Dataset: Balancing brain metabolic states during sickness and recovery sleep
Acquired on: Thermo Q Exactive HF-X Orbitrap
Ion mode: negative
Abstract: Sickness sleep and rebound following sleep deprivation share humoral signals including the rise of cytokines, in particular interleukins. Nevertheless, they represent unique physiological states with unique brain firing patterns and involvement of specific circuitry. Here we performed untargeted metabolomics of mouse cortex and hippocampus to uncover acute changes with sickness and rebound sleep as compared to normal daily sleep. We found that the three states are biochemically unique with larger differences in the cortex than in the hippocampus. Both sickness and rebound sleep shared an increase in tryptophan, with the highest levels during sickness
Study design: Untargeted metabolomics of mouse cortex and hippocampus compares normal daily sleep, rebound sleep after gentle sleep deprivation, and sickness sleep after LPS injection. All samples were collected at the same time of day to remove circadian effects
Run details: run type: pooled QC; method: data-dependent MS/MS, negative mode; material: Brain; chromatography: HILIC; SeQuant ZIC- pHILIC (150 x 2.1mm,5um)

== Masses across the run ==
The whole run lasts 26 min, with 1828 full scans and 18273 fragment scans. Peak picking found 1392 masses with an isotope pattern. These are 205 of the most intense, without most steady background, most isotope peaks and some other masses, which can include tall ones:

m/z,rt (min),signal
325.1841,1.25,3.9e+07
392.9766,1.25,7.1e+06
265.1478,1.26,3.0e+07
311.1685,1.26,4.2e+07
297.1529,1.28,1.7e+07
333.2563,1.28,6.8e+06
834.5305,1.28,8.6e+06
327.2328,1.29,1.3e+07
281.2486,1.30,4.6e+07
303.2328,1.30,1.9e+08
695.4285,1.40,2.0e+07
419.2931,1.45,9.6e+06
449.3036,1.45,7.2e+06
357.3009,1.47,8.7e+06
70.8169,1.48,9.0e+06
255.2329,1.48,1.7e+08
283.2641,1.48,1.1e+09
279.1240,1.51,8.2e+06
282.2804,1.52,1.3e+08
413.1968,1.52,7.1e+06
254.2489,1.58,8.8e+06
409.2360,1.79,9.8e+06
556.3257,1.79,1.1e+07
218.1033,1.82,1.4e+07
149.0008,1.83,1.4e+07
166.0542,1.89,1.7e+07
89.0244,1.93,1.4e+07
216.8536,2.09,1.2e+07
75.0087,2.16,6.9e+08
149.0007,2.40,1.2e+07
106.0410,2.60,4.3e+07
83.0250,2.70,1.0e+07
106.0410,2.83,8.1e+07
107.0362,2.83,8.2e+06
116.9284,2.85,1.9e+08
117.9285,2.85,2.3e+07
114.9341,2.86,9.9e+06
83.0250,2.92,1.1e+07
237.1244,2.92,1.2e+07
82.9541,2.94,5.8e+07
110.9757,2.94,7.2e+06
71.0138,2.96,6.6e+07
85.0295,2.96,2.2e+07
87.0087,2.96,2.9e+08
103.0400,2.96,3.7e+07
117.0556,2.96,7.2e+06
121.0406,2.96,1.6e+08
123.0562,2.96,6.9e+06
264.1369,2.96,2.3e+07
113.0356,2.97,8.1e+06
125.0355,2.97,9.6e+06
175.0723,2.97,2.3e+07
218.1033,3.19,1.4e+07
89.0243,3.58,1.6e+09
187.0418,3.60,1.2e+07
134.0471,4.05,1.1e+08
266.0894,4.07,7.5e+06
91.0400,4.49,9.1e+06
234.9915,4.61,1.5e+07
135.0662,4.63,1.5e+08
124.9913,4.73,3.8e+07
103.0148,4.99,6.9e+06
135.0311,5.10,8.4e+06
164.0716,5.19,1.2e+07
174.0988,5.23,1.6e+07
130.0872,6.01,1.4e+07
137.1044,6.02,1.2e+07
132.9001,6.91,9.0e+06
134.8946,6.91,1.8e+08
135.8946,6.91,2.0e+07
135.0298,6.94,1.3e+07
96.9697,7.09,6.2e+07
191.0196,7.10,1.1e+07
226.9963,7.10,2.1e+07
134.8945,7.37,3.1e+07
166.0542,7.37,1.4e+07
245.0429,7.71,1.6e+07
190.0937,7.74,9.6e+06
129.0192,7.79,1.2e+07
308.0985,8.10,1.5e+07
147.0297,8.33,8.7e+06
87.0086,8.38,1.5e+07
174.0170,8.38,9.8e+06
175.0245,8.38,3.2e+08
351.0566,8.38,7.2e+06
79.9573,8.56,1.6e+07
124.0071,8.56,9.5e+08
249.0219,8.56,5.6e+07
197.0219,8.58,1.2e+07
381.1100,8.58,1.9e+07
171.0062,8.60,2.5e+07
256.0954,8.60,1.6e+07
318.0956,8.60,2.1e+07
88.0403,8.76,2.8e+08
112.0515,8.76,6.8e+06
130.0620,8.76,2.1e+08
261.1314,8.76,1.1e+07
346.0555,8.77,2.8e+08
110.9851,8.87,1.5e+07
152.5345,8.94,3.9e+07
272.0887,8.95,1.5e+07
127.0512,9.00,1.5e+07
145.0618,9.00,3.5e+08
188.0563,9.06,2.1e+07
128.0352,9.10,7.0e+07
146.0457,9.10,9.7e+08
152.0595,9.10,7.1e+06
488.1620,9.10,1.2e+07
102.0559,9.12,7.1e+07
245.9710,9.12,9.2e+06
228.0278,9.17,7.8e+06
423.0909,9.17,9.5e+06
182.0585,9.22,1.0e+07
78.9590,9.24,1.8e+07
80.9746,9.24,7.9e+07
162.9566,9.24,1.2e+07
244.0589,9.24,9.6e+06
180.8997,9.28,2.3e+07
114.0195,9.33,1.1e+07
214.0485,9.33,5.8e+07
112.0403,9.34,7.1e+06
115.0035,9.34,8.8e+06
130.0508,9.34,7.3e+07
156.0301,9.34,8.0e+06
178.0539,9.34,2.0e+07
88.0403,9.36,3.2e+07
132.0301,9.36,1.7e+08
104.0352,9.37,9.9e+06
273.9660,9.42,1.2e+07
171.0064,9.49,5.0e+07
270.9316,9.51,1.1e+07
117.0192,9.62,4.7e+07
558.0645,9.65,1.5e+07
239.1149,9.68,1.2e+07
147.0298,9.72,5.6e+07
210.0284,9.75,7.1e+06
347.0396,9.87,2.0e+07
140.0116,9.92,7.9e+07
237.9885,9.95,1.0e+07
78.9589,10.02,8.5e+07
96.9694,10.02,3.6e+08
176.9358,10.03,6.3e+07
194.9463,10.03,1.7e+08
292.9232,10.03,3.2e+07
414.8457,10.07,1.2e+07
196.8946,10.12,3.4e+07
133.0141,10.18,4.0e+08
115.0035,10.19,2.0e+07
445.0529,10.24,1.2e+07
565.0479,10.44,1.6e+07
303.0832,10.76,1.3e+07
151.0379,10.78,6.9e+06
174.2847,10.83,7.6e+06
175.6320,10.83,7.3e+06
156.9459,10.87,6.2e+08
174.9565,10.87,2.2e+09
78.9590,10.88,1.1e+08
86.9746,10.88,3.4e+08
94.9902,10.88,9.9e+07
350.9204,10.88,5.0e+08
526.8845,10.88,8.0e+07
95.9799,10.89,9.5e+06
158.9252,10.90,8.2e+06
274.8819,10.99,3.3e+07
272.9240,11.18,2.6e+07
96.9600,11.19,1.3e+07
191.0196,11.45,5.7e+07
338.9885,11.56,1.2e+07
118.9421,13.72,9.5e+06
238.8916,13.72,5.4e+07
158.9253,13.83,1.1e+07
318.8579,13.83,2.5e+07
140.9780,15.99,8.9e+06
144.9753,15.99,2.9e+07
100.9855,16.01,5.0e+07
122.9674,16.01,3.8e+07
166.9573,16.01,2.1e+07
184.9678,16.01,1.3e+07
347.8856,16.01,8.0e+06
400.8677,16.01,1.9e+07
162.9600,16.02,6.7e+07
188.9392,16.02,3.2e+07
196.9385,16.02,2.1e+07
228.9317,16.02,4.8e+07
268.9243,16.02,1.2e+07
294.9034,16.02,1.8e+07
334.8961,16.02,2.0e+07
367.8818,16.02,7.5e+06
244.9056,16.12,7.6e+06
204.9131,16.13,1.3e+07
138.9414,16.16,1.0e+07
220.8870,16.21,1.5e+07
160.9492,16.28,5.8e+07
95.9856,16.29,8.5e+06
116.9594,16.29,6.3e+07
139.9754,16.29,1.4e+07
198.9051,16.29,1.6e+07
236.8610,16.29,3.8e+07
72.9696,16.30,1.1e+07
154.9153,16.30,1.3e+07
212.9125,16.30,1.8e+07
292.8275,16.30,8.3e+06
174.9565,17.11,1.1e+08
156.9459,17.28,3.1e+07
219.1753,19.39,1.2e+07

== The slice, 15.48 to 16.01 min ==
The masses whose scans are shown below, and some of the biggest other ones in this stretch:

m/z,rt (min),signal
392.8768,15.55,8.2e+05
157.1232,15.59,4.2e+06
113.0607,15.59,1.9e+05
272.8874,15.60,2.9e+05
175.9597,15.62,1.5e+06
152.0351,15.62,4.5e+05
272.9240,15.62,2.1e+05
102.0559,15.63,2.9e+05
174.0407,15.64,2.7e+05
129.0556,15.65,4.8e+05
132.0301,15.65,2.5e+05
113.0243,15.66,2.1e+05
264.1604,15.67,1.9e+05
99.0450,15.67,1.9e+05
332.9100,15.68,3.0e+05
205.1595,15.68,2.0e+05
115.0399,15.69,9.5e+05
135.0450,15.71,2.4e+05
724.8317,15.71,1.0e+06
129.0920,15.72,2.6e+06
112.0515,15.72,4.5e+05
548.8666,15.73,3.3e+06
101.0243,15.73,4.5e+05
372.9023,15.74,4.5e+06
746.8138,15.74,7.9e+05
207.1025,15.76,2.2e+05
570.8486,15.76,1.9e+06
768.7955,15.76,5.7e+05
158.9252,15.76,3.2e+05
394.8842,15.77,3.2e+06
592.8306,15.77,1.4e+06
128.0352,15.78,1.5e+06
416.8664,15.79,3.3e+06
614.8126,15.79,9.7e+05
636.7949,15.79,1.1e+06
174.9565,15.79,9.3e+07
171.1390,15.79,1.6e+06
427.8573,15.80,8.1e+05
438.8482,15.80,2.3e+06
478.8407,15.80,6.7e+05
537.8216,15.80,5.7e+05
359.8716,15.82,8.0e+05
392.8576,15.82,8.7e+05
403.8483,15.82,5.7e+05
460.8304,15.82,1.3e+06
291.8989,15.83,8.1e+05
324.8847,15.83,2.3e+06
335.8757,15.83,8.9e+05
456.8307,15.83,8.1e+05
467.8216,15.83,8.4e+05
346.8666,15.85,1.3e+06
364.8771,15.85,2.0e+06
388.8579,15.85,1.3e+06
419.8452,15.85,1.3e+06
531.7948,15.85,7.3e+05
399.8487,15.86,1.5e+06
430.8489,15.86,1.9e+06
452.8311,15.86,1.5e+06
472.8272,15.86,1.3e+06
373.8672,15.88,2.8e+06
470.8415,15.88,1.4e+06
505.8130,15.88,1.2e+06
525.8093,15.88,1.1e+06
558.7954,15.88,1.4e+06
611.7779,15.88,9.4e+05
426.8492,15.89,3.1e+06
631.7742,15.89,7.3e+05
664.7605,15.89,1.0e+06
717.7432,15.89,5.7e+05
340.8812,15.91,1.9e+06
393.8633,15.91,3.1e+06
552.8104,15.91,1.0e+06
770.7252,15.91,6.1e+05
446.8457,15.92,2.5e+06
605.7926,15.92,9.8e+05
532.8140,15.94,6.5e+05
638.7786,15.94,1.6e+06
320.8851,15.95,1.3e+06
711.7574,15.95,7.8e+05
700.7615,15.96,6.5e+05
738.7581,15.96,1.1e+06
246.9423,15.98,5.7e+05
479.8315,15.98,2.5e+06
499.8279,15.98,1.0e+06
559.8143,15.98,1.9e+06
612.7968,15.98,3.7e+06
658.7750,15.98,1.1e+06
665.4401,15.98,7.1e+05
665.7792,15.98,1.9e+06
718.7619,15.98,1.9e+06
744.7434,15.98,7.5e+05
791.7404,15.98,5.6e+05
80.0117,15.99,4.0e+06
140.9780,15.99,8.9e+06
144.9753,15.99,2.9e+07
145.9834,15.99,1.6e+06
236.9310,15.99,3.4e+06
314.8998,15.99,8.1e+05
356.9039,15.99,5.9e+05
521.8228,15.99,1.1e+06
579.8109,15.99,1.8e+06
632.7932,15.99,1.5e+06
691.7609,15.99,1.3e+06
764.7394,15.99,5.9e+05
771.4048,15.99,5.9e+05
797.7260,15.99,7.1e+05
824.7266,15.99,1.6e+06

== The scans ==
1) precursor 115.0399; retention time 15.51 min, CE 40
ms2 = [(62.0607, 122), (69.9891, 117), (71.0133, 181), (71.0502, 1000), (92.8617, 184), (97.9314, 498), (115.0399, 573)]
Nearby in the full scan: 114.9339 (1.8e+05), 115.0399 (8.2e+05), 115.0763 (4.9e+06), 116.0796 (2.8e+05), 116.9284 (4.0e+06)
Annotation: Ion C5H7O3-, likely [M-H]- of C5H8O3; structure open. Estimated probability 0.96.
Annotated peaks:
115.0399 C5H7O3- (precursor)
71.0502 C4H7O- (CO2 lost)
71.0133 C3H3O2- (C2H4O lost)
Ranked candidates for C5H8O3 [M-H]-:
Levulinic acid, CC(=O)CCC(=O)O (21%)
3-Oxopentanoic acid, CCC(=O)CC(=O)O (6%)
5-oxopentanoate, O=CCCCC(=O)O (5%)
none of these (68%)

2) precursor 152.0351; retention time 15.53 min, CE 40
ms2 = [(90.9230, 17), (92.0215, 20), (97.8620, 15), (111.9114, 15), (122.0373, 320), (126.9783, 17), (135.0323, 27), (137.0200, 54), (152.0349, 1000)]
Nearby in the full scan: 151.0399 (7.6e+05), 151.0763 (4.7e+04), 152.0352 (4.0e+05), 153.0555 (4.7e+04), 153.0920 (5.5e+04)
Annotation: Composition C7H6NO3-; not identified further. A better scan would help confirm this.

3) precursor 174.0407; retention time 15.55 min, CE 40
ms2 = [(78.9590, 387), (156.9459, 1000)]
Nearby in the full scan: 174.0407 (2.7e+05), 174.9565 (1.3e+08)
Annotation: Ion formula probably C6H8NO5-. Some main peaks are unassigned, so the spectrum may be mixed.

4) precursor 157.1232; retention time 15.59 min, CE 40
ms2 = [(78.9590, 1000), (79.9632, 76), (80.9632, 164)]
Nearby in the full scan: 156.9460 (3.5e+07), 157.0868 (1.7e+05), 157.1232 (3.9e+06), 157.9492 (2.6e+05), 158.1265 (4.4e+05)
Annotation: Ion formula probably C9H17O2-. Some main peaks are unassigned, so the spectrum may be mixed. The spectrum may be mixed.

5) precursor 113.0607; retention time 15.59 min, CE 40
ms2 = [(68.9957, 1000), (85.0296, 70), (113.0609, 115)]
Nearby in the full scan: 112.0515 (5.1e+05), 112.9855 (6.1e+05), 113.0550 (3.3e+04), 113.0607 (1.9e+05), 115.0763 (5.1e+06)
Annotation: Ion C6H9O2-, likely [M-H]- of C6H10O2; structure open. Some main peaks are unassigned, so the spectrum may be mixed. The spectrum may be mixed.

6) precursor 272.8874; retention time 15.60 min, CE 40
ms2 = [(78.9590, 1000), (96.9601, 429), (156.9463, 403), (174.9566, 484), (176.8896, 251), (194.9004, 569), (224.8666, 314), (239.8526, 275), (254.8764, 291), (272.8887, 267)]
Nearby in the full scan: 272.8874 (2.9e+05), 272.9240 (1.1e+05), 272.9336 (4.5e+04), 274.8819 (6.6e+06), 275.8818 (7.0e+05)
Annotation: Reads as inorganic or metal-containing ion. Estimated probability 0.80.

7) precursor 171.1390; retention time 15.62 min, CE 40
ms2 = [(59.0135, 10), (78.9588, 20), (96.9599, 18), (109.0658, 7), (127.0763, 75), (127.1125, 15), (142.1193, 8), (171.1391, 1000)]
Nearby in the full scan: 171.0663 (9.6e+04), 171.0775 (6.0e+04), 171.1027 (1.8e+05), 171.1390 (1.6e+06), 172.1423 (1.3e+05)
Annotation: Ion C10H19O2-, likely [M-H]- of C10H20O2; structure open. Estimated probability 0.98.
Annotated peaks:
171.1391 C10H19O2- (precursor)
127.1125 C8H15O- (C2H4O lost)
127.0763 C7H11O2- (C3H8 lost)
109.0658 C7H9O-
59.0135 C2H3O2- (C8H16 lost)

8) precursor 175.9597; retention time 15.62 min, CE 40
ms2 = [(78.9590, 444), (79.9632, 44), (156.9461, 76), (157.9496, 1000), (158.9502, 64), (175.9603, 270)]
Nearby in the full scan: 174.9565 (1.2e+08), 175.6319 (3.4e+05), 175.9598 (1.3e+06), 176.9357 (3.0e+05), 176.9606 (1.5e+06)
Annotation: Composition CH5O6P2-; not identified further. What was isolated is the M+1 isotope of that ion.

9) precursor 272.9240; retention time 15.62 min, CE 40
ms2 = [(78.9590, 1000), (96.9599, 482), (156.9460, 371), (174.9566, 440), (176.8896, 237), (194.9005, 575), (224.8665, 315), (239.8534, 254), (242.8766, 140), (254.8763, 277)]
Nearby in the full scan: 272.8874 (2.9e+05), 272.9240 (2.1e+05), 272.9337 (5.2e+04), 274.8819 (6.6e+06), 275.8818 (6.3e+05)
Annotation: Reads as inorganic or metal-containing ion. Estimated probability 0.80. The spectrum may be mixed.

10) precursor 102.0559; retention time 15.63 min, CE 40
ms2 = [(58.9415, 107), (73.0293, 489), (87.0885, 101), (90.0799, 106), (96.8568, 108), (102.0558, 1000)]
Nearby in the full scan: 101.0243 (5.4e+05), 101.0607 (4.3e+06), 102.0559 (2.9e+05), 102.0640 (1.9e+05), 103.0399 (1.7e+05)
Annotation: Ranked ion formulas (unconfirmed): C4H8NO2-, score 0.08.

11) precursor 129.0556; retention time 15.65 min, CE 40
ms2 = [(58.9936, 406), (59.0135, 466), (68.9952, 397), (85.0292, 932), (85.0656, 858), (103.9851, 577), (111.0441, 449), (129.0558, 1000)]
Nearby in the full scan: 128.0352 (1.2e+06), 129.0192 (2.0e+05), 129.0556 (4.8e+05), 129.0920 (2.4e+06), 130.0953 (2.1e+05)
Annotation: Composition C6H9O3-; not identified further. A better scan would help confirm this. Estimated probability 0.98. The spectrum may be mixed.
Annotated peaks:
129.0558 C6H9O3- (precursor)
111.0441 C6H7O2- (H2O lost)
85.0656 C5H9O- (CO2 lost)
85.0292 C4H5O2- (C2H4O lost)
59.0135 C2H3O2- (C4H6O lost)

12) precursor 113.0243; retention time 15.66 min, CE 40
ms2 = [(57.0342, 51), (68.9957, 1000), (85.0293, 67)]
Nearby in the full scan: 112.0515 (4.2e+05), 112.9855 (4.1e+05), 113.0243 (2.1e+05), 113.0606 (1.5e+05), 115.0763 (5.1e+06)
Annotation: Ion C5H5O3-, likely [M-H]- of C5H6O3; structure open. Some main peaks are unassigned, so the spectrum may be mixed. The spectrum may be mixed.

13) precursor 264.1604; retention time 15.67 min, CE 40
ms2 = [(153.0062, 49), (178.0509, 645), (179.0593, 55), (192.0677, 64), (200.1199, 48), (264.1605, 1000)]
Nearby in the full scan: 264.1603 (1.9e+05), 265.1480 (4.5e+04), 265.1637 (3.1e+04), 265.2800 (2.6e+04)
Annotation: Ion C15H22NO3-, likely [M-H]- of C15H23NO3; structure open. Estimated probability 0.99.
Annotated peaks:
264.1605 C15H22NO3- (precursor)
178.0509 C9H8NO3- (C6H14 lost)

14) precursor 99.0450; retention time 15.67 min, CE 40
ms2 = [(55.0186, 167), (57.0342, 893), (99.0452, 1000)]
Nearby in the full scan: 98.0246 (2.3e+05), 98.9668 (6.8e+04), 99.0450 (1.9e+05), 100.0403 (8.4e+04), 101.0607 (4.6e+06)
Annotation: Ion C5H7O2-, likely [M-H]- of C5H8O2; structure open. Estimated probability 0.93.
Annotated peaks:
99.0452 C5H7O2- (precursor)
57.0342 C3H5O- (C2H2O lost)
55.0186 C3H3O- (C2H4O lost)
Ranked candidates for C5H8O2 [M-H]-:
Acetylacetone, CC(=O)CC(C)=O (15%)
CCC(=O)C(C)=O (6%)
Gamma-Valerolactone, CC1CCC(=O)O1 (6%)
penta-2,4-diene-1,4-diol, C=C(O)C=CCO (3%)
none of these (70%)

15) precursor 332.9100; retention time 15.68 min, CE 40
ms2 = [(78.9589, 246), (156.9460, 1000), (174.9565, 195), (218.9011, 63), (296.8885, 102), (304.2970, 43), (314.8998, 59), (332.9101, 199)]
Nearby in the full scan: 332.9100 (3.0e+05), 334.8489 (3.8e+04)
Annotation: Reads as inorganic or metal-containing ion. Estimated probability 0.80.

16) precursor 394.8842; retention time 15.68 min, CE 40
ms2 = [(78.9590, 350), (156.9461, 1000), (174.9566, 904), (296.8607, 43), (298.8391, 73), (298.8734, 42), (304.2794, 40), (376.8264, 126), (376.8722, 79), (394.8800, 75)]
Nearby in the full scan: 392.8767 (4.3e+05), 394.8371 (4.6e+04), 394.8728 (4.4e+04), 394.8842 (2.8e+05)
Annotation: Reads as inorganic or metal-containing ion. Estimated probability 0.80.

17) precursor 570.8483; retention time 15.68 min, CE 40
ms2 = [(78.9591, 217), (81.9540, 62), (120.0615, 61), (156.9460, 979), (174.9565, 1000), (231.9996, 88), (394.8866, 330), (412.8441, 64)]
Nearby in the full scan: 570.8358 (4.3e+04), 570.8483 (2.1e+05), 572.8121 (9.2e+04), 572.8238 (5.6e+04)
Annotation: Reads as inorganic or metal-containing ion. Estimated probability 0.80.

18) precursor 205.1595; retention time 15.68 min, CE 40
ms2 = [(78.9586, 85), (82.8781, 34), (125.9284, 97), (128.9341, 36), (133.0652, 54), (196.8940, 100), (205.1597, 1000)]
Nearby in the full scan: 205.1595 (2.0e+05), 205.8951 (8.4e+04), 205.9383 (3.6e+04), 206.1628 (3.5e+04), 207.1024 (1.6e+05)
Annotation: Ion C14H21O-, likely [M-H]- of C14H22O; structure open.

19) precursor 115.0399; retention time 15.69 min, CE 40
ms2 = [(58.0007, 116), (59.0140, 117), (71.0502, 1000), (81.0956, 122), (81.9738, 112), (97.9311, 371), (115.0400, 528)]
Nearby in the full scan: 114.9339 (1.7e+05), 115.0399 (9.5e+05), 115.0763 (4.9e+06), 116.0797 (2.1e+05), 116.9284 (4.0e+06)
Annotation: Ion C5H7O3-, likely [M-H]- of C5H8O3; structure open. A better scan would help confirm this. Estimated probability 0.86. The spectrum may be mixed.
Annotated peaks:
115.0400 C5H7O3- (precursor)
71.0502 C4H7O- (CO2 lost)
59.0140 C2H3O2- (C3H4O lost)

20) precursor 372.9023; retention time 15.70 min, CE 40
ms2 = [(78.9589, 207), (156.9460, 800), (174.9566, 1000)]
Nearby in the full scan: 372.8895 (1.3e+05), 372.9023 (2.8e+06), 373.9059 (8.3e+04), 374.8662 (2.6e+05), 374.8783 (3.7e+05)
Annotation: Reads as inorganic or metal-containing ion. Estimated probability 0.80.

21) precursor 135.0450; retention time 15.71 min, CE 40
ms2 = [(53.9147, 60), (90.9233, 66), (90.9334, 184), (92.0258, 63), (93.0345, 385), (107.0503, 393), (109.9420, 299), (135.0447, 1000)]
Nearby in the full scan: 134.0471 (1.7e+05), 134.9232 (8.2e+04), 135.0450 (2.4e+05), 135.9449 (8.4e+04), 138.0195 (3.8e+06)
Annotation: Ion C8H7O2-, likely [M-H]- of C8H8O2; structure open. Estimated probability 1.00. Class: Benzene and substituted derivatives.
Annotated peaks:
135.0447 C8H7O2- (precursor)
107.0503 C7H7O- (CO lost)
93.0345 C6H5O- (C2H2O lost)
92.0258 C6H4O-•
Ranked candidates for C8H8O2 [M-H]-:
Phenylacetic acid, O=C(O)Cc1ccccc1 (14%)
2-Hydroxyacetophenone, O=C(CO)c1ccccc1 (14%)
2'-Hydroxyacetophenone, CC(=O)c1ccccc1O (6%)
3-Hydroxyacetophenone, CC(=O)c1cccc(O)c1 (4%)
Methyl benzoate, COC(=O)c1ccccc1 (3%)
none of these (59%)

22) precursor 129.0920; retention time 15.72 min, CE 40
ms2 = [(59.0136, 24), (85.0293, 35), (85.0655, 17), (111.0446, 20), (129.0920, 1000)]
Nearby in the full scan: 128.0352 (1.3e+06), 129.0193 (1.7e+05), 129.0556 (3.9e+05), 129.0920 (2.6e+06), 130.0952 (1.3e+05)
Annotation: Ion C7H13O2-, likely [M-H]- of C7H14O2; structure open. Estimated probability 0.98. Class: Fatty Acyls.
Annotated peaks:
129.0920 C7H13O2- (precursor)
85.0655 C5H9O- (C2H4O lost)
85.0293 C4H5O2- (C3H8 lost)
59.0136 C2H3O2- (C5H10 lost)
Ranked candidates for C7H14O2 [M-H]-:
3,4-dimethyl valeric acid, CC(C)C(C)CC(=O)O (12%)
CCCC(C)CC(=O)O (3%)
none of these (85%)

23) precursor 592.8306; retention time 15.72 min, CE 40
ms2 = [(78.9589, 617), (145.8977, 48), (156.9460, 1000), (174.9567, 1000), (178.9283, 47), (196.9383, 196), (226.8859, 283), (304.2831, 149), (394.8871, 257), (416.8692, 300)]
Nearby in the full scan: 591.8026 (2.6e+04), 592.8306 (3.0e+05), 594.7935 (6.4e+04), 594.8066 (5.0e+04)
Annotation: Reads as inorganic or metal-containing ion. Estimated probability 0.80.

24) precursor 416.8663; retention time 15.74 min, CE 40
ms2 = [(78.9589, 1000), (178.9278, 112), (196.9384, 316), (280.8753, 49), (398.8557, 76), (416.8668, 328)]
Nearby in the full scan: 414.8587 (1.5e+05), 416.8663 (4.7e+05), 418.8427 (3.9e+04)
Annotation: Reads as inorganic or metal-containing ion. Estimated probability 0.80.

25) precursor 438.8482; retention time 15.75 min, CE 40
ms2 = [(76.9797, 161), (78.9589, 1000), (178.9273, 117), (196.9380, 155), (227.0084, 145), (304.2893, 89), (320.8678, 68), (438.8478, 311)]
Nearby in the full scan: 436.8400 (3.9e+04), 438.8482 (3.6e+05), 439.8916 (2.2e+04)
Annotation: Reads as inorganic or metal-containing ion. Estimated probability 0.80.

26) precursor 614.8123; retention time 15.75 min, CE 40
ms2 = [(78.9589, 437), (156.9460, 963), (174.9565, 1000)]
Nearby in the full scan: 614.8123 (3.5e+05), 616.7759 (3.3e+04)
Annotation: Reads as inorganic or metal-containing ion. Estimated probability 0.80.

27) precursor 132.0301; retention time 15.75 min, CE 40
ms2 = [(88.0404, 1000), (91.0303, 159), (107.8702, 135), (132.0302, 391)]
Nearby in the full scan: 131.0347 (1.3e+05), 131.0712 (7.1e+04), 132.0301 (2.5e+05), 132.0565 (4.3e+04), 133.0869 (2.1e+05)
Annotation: Composition C4H6NO4-; not identified further. Estimated probability 1.00.
Annotated peaks:
132.0302 C4H6NO4- (precursor)
88.0404 C3H6NO2- (CO2 lost)

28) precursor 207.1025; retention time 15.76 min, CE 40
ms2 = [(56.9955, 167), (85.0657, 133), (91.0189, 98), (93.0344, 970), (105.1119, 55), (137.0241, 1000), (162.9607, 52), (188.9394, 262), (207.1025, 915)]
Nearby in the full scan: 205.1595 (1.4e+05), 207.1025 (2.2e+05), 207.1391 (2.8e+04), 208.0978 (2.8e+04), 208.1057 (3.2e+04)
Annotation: Ion C12H15O3-, likely [M-H]- of C12H16O3; structure open. Estimated probability 0.98. Class: Benzene and substituted derivatives.
Annotated peaks:
207.1025 C12H15O3- (precursor)
137.0241 C7H5O3- (C5H10 lost)
93.0344 C6H5O- (C6H10O2 lost)
85.0657 C5H9O- (C7H6O2 lost)
Ranked candidates for C12H16O3 [M-H]-:
Isoamyl salicylate, CC(C)CCOC(=O)c1ccccc1O (32%)
Amyl salicylate, CCCCCOC(=O)c1ccccc1O (21%)
2-methylbutyl 2-hydroxybenzoate, CCC(C)COC(=O)c1ccccc1O (4%)
none of these (43%)

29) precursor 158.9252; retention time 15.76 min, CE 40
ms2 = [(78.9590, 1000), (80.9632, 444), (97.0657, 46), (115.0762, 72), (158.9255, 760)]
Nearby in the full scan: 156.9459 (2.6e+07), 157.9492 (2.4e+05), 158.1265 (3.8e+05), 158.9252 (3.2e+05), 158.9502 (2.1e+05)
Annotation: Reads as inorganic or metal-containing ion. Estimated probability 0.80. The spectrum may be mixed.

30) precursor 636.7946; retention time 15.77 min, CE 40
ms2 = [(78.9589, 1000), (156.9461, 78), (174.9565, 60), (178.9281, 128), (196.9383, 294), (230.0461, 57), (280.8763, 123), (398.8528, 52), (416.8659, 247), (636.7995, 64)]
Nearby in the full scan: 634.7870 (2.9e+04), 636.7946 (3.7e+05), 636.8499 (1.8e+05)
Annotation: Reads as inorganic or metal-containing ion. Estimated probability 0.80.

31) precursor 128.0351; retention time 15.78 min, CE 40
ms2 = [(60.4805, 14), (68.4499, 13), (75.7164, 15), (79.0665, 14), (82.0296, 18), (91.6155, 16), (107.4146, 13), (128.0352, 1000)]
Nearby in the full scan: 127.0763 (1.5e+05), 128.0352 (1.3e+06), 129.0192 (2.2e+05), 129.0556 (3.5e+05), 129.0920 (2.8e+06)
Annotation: Composition C5H6NO3-; not identified further.

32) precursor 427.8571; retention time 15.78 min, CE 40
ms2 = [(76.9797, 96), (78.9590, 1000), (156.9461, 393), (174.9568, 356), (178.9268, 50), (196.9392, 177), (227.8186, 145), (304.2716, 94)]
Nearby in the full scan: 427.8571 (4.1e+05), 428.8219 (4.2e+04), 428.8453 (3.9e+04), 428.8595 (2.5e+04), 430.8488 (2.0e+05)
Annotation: Reads as inorganic or metal-containing ion. Estimated probability 0.80.

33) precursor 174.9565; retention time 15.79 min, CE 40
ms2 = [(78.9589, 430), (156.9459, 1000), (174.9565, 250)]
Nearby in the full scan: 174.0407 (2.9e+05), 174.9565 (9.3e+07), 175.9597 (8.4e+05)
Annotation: [M-H]- of CH6O6P2, probably Medronic acid, O=P(O)(O)CP(=O)(O)O. Estimated probability 0.81. Class: Organic phosphonic acids and derivatives.
Annotated peaks:
174.9565 CH5O6P2- (precursor)
156.9459 CH3O5P2- (H2O lost)
78.9589 O3P- metaphosphate
Ranked candidates for CH6O6P2 [M-H]-:
Medronic acid, O=P(O)(O)CP(=O)(O)O (81%)
none of these (19%)

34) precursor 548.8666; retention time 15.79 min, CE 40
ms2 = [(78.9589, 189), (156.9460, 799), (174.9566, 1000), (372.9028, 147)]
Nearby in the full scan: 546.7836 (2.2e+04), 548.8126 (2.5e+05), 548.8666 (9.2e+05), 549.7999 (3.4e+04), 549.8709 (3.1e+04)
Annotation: Reads as inorganic or metal-containing ion. Estimated probability 0.80.

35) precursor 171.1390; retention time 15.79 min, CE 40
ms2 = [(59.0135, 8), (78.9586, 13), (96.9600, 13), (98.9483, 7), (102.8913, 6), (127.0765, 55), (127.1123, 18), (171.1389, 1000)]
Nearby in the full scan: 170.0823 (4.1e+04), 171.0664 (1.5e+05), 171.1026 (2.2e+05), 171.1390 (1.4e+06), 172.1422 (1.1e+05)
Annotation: Ion C10H19O2-, likely [M-H]- of C10H20O2; structure open. Estimated probability 0.98.
Annotated peaks:
171.1389 C10H19O2- (precursor)
127.1123 C8H15O- (C2H4O lost)
127.0765 C7H11O2- (C3H8 lost)
59.0135 C2H3O2- (C8H16 lost)

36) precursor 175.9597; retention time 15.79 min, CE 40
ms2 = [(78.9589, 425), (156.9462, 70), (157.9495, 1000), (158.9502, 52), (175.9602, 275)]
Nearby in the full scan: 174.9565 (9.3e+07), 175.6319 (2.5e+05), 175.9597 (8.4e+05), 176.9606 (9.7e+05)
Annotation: Ion formula probably CH5O6P2-. What was isolated is the M+1 isotope of that ion.

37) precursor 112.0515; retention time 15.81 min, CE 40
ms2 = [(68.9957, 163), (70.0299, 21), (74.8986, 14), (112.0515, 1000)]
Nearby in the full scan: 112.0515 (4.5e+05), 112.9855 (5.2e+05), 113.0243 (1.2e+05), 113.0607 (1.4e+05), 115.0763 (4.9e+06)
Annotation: Ion formula probably C4H6N3O-.

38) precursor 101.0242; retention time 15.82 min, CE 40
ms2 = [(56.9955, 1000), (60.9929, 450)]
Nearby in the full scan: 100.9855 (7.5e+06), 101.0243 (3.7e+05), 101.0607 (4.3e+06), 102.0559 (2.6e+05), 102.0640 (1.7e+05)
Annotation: Composition C4H5O3-; not identified further. The spectrum may be mixed.

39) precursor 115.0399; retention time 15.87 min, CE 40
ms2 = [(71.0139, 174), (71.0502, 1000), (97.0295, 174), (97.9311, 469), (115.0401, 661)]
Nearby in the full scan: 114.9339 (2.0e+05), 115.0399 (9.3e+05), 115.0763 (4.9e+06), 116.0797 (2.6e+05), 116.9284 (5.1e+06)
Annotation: Ion C5H7O3-, likely [M-H]- of C5H8O3; structure open. Estimated probability 0.96.
Annotated peaks:
115.0401 C5H7O3- (precursor)
97.0295 C5H5O2- (H2O lost)
71.0502 C4H7O- (CO2 lost)
71.0139 C3H3O2- (C2H4O lost)

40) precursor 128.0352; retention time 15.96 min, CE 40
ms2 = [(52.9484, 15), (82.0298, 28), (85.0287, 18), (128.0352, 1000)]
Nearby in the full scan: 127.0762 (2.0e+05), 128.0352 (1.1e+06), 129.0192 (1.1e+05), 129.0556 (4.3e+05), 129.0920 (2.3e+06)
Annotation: Composition C5H6NO3-; not identified further. Estimated probability 1.00.
Annotated peaks:
128.0352 C5H6NO3- (precursor)
85.0287 C4H5O2- (HNCO lost)
82.0298 C4H4NO- (CH2O2 lost)

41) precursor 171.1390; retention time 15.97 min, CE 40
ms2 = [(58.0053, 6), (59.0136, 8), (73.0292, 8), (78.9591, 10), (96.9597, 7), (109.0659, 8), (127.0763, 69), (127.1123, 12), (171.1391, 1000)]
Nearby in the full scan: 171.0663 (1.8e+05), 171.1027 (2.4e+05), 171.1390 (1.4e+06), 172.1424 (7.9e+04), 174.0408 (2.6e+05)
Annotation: Composition C10H19O2-; not identified further. Estimated probability 1.00.
Annotated peaks:
171.1391 C10H19O2- (precursor)
127.1123 C8H15O- (C2H4O lost)
127.0763 C7H11O2- (C3H8 lost)
109.0659 C7H9O-
73.0292 C3H5O2- (C7H14 lost)
59.0136 C2H3O2- (C8H16 lost)

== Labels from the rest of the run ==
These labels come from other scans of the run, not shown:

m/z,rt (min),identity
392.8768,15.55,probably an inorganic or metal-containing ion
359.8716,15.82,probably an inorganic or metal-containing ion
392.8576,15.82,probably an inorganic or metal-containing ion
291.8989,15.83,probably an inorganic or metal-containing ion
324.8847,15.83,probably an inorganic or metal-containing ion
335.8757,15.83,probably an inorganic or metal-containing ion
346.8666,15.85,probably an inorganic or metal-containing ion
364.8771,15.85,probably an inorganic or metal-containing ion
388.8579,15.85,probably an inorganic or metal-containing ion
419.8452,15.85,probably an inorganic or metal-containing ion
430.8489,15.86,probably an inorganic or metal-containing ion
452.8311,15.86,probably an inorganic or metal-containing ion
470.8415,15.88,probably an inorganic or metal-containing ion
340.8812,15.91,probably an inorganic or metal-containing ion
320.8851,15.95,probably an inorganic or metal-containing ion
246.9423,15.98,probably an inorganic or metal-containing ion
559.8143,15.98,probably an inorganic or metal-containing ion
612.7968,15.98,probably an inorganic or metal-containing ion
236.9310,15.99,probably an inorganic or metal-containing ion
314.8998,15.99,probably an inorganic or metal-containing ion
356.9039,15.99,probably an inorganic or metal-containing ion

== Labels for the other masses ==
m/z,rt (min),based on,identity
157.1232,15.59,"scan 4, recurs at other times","tentatively C9H17O2- (the spectrum may be mixed) (perhaps background, or a peak's tail)"
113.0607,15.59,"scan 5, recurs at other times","probably C6H10O2 [M-H]- (the spectrum may be mixed) (perhaps background, or a peak's tail)"
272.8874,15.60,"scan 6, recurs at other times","probably an inorganic or metal-containing ion (perhaps background, or a peak's tail)"
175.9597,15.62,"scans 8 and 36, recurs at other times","perhaps an isotope peak of CH5O6P2- (perhaps background, or a peak's tail)"
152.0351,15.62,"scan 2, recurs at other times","probably C7H6NO3- (perhaps background, or a peak's tail)"
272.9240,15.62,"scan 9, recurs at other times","probably an inorganic or metal-containing ion (perhaps background, or a peak's tail)"
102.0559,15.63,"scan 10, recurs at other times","not assigned (perhaps background, or a peak's tail)"
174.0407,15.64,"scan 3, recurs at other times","tentatively C6H8NO5- (the spectrum may be mixed) (perhaps background, or a peak's tail)"
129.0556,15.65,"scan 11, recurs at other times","probably C6H9O3- (the spectrum may be mixed) (perhaps background, or a peak's tail)"
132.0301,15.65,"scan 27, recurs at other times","C4H6NO4- (perhaps background, or a peak's tail)"
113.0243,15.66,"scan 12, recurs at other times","probably C5H6O3 [M-H]- (the spectrum may be mixed) (perhaps background, or a peak's tail)"
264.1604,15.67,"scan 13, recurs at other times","probably C15H23NO3 [M-H]- (perhaps background, or a peak's tail)"
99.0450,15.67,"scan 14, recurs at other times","probably C5H8O2 [M-H]- (perhaps background, or a peak's tail)"
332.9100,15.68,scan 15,probably an inorganic or metal-containing ion
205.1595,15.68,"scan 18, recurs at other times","probably C14H22O [M-H]- (perhaps background, or a peak's tail)"
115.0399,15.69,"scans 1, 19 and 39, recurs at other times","probably C5H8O3 [M-H]- (perhaps background, or a peak's tail)"
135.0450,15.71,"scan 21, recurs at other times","probably C8H8O2 [M-H]- (perhaps background, or a peak's tail)"
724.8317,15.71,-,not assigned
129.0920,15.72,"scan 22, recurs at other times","probably C7H14O2 [M-H]- (perhaps background, or a peak's tail)"
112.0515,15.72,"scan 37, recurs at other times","tentatively C4H6N3O- (perhaps background, or a peak's tail)"
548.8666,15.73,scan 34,probably an inorganic or metal-containing ion
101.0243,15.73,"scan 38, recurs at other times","probably C4H5O3- (the spectrum may be mixed) (perhaps background, or a peak's tail)"
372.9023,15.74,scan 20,probably an inorganic or metal-containing ion
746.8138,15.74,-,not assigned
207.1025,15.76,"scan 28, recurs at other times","probably C12H16O3 [M-H]- (perhaps background, or a peak's tail)"
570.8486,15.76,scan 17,probably an inorganic or metal-containing ion
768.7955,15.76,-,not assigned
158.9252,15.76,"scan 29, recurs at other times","probably an inorganic or metal-containing ion (perhaps background, or a peak's tail)"
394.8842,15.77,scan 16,probably an inorganic or metal-containing ion
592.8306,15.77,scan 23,probably an inorganic or metal-containing ion
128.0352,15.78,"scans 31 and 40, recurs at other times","probably C5H6NO3- (perhaps background, or a peak's tail)"
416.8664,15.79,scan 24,probably an inorganic or metal-containing ion
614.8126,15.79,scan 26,probably an inorganic or metal-containing ion
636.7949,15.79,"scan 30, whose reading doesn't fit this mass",not assigned
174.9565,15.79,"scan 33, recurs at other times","likely Medronic acid, CH6O6P2 [M-H]- (perhaps background, or a peak's tail)"
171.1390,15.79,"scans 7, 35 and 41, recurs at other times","probably C10H20O2 [M-H]- (perhaps background, or a peak's tail)"
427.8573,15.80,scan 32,probably an inorganic or metal-containing ion
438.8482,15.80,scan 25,probably an inorganic or metal-containing ion
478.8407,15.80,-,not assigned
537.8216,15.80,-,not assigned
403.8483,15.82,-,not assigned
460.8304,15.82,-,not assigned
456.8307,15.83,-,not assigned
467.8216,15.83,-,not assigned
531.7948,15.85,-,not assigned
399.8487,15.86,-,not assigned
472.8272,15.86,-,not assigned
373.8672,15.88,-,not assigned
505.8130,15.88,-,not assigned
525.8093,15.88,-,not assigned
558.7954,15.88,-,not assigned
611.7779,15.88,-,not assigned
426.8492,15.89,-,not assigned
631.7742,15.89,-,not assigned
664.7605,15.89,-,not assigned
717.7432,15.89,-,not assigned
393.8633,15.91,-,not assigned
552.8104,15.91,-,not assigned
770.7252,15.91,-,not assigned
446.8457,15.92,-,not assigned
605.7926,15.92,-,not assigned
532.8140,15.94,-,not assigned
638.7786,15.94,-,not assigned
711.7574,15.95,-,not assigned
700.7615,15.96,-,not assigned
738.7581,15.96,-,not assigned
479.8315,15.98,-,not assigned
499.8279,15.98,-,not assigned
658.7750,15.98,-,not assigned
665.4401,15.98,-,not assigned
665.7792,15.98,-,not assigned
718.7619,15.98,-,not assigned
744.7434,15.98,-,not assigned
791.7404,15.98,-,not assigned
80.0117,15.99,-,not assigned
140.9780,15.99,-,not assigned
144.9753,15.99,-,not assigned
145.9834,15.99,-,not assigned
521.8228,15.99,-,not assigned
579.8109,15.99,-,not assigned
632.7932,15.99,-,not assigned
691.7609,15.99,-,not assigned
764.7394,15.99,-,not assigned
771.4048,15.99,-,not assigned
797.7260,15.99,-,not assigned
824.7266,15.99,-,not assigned